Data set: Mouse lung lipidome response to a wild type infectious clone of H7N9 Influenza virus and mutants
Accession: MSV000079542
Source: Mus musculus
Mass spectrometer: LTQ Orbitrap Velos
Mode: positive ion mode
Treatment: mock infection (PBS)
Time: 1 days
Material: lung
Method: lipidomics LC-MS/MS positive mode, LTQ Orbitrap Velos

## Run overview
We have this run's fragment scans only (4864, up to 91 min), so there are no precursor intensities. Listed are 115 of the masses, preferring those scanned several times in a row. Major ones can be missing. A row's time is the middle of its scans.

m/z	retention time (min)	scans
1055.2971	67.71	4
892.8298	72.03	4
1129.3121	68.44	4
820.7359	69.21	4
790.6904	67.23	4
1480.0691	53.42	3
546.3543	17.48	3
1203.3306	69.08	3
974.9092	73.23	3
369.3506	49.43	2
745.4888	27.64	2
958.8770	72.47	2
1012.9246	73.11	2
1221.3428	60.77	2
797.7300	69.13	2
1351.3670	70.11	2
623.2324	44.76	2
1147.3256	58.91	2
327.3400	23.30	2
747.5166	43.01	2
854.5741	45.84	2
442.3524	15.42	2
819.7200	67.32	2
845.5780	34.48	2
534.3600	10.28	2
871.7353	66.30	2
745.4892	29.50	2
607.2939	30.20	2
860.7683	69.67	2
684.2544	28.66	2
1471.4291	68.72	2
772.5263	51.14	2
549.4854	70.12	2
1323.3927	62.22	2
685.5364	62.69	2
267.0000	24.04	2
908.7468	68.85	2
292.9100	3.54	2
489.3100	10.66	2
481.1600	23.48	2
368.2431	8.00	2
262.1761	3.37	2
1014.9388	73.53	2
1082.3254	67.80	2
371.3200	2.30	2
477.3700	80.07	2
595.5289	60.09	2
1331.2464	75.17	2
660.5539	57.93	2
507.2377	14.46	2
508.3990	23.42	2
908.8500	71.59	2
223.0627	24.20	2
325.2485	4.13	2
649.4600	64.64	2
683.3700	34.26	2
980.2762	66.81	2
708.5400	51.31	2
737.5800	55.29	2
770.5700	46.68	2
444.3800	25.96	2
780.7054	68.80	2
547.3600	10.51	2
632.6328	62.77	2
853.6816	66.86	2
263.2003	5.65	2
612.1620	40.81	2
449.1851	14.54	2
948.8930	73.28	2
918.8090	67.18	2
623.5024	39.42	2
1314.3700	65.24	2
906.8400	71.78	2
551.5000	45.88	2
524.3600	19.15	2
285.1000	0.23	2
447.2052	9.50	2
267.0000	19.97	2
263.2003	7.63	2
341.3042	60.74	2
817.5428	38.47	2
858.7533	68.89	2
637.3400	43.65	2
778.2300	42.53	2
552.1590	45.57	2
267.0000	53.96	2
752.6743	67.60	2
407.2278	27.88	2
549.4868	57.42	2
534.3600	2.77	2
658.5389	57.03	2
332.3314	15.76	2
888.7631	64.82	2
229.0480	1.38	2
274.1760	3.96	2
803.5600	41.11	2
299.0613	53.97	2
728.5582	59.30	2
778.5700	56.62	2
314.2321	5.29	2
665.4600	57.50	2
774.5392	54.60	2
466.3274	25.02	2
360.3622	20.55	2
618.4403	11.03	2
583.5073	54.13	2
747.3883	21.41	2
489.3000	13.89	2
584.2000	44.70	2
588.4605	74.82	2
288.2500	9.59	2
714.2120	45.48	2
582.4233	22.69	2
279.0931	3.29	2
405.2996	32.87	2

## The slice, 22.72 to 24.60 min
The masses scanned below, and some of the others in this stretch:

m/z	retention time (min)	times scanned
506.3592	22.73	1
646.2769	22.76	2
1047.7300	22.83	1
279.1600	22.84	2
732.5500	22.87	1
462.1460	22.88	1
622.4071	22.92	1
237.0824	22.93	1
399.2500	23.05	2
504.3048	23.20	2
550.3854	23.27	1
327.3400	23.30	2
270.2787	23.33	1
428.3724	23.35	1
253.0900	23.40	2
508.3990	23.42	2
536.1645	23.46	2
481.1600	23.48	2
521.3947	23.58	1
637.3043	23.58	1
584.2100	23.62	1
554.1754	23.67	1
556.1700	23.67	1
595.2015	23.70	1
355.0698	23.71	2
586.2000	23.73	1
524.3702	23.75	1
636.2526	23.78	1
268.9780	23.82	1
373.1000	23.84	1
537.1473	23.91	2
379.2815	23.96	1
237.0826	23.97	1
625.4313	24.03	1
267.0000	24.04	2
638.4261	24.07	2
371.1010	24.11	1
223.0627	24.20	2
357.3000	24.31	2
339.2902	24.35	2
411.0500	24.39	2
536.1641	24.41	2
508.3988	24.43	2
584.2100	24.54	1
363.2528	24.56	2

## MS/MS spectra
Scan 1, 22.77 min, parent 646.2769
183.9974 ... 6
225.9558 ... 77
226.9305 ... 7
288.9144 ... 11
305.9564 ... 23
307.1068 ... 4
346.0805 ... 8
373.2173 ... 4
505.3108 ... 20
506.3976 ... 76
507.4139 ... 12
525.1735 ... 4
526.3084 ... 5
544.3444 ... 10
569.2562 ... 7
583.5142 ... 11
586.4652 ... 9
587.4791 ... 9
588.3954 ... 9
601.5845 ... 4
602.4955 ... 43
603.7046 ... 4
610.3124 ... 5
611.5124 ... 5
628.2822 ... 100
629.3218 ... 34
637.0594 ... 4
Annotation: Best ion formula, uncertain: C32H44N3O9S+. A better scan would help confirm this. Much of the strong signal is not assigned to this ion.

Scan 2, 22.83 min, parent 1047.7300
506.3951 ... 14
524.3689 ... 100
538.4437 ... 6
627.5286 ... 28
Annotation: The ion is C52H109N2O14P2+. A better scan would help confirm this. Much of the strong signal is not assigned to this ion.

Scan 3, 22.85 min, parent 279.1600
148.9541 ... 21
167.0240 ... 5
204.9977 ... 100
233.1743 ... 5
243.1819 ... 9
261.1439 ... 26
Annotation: The ion is C16H23O4+. A better scan would help confirm this. Much of the strong signal is not assigned to this ion.

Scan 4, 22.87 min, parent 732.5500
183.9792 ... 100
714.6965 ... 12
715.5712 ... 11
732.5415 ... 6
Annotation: Candidate ion formulas, none certain: C40H79NO8P+ 0.09.

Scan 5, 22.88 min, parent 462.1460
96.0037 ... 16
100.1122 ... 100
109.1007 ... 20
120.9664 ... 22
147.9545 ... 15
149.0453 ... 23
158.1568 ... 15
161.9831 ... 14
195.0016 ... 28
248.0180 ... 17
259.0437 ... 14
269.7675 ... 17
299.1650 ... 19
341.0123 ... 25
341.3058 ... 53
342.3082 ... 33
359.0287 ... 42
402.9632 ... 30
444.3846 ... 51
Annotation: Fragments with one fitting formula: 109.1007 C8H13+, 100.1122 C6H14N+.

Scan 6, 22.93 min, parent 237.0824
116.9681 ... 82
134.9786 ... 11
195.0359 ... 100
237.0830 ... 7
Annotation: Likely inorganic or metal-containing ion.

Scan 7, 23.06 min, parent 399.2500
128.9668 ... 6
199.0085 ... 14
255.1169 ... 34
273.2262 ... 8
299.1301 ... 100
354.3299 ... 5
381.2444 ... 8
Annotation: The ion is C18H40O7P+. A better scan would help confirm this. Much of the strong signal is not assigned to this ion.

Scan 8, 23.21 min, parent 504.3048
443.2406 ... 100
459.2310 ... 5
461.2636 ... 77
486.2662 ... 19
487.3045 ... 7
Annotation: Probably LPE 18:0, C23H48NO7P, as [M+Na]+.
Annotated peaks: 461.2636 C21H43NaO7P+

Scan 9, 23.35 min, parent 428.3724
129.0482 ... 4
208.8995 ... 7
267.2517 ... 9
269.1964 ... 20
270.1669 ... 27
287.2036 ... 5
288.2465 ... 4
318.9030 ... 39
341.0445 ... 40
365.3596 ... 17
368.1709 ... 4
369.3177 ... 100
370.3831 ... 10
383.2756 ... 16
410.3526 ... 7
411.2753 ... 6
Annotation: Best ion formula, uncertain: C25H50NO4+. A better scan would help confirm this. Much of the strong signal is not assigned to this ion.

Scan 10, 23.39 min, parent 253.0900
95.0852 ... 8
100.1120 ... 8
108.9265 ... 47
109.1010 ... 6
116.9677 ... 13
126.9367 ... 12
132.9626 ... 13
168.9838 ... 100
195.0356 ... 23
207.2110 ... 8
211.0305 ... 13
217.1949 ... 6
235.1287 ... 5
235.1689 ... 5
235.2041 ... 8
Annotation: Fragments with one fitting formula: 109.1010 C8H13+, 95.0852 C7H11+.

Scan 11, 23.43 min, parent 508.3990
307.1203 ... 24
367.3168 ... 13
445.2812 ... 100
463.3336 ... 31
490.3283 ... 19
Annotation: Best ion formula, uncertain: C30H54NO5+. A better scan would help confirm this. Much of the strong signal is not assigned to this ion.

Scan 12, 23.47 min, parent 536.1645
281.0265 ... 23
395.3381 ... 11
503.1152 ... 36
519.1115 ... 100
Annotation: Likely siloxane background ion. A better scan would help confirm this.

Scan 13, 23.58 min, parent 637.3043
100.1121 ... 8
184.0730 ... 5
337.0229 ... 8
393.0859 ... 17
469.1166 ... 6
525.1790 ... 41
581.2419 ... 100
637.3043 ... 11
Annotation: Losses from the precursor: C4H8 to 581.2419. Fragments with one fitting formula: 100.1121 C6H14N+.

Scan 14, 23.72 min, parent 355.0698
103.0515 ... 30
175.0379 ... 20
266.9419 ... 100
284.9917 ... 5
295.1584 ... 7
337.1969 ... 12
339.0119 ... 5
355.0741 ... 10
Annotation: Likely inorganic or metal-containing ion. A better scan would help confirm this.

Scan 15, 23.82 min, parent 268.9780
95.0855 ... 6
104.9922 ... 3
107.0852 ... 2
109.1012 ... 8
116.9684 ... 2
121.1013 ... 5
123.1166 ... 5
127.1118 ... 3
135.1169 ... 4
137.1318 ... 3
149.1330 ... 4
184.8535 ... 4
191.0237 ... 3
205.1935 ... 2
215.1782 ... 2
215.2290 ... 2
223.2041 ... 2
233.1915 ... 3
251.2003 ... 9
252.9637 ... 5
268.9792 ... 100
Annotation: Unassigned.

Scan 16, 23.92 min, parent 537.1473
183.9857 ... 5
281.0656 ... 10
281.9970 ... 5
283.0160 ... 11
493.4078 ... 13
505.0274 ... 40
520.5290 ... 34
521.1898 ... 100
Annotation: Likely siloxane background ion. A better scan would help confirm this.

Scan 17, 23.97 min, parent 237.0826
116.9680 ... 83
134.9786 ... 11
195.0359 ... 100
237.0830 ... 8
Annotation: Likely inorganic or metal-containing ion.

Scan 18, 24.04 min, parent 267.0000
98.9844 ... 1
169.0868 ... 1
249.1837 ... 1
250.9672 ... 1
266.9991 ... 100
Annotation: Likely inorganic or metal-containing ion. A better scan would help confirm this.

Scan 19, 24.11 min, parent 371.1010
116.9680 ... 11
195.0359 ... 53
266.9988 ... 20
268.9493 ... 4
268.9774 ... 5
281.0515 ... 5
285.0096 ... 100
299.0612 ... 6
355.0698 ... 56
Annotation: Likely siloxane background ion.

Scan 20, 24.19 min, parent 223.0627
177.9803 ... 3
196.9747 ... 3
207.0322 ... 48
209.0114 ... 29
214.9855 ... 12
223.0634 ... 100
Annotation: Likely siloxane background ion.

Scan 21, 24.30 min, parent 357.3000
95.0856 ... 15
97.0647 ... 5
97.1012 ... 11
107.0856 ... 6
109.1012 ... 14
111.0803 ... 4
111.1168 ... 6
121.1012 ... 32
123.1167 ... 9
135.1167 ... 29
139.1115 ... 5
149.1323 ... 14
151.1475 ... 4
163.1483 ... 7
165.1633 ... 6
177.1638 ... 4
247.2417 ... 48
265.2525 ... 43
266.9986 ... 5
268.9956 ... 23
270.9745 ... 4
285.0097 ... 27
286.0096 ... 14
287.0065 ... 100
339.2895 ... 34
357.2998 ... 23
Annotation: The ion is C21H41O4+. Likely class: Glycerolipids.
Annotated peaks: 95.0856 C7H11+; 97.0647 C6H9O+; 97.1012 C7H13+; 107.0856 C8H11+; 109.1012 C8H13+; 111.0803 C7H11O+; 111.1168 C8H15+; 121.1012 C9H13+; 123.1167 C9H15+; 135.1167 C10H15+; 139.1115 C9H15O+; 149.1323 C11H17+; 151.1475 C11H19+; 163.1483 C12H19+; 165.1633 C12H21+; 177.1638 C13H21+; 247.2417 C18H31+; 265.2525 C18H33O+; 339.2895 C21H39O3+; 357.2998 C21H41O4+ precursor

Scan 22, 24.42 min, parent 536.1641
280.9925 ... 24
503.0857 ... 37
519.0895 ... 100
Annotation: Likely siloxane background ion. A better scan would help confirm this.

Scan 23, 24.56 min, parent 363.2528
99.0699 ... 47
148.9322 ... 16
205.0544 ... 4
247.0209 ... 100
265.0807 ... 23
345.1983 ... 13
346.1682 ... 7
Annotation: The ion is C22H35O4+. A better scan would help confirm this. Much of the strong signal is not assigned to this ion.

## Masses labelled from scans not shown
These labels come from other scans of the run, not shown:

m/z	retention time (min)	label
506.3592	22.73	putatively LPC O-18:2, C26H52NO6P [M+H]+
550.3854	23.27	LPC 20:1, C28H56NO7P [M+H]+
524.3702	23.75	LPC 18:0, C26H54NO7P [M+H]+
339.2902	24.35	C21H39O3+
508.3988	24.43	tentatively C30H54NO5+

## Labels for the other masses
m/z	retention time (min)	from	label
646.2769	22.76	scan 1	tentatively C32H44N3O9S+ (the spectrum may be mixed)
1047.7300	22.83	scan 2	probably C52H109N2O14P2+ (the spectrum may be mixed)
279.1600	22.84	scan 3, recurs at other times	probably C16H23O4+ (the spectrum may be mixed) (perhaps background, or a peak's tail)
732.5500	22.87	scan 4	unlabelled
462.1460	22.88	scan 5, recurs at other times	unlabelled (perhaps background, or a peak's tail)
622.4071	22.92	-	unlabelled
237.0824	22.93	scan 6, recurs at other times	probably an inorganic or metal-containing ion (perhaps background, or a peak's tail)
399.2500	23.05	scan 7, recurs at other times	probably C18H40O7P+ (the spectrum may be mixed) (perhaps background, or a peak's tail)
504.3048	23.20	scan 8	likely LPE 18:0, C23H48NO7P [M+Na]+
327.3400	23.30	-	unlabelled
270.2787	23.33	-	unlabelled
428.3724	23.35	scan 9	tentatively C25H50NO4+ (the spectrum may be mixed)
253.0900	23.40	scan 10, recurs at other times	unlabelled (perhaps background, or a peak's tail)
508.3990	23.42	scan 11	tentatively C30H54NO5+ (the spectrum may be mixed)
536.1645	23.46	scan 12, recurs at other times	probably a siloxane background ion (perhaps background, or a peak's tail)
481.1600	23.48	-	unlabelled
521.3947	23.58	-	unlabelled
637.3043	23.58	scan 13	unlabelled
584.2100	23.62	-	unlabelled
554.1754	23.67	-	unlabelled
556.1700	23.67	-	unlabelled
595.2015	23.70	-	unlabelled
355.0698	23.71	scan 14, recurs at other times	probably an inorganic or metal-containing ion (perhaps background, or a peak's tail)
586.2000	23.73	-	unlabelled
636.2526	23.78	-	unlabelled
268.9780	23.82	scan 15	unlabelled
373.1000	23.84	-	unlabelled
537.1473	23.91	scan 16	probably a siloxane background ion
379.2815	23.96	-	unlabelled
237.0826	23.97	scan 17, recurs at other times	probably an inorganic or metal-containing ion (perhaps background, or a peak's tail)
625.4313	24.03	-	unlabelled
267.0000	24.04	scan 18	probably an inorganic or metal-containing ion
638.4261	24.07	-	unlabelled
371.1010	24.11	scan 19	probably a siloxane background ion
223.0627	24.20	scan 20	probably a siloxane background ion
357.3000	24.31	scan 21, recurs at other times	C21H41O4+ (perhaps background, or a peak's tail)
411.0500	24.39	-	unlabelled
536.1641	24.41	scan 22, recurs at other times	probably a siloxane background ion (perhaps background, or a peak's tail)
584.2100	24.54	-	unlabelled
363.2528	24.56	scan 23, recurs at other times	probably C22H35O4+ (the spectrum may be mixed) (perhaps background, or a peak's tail)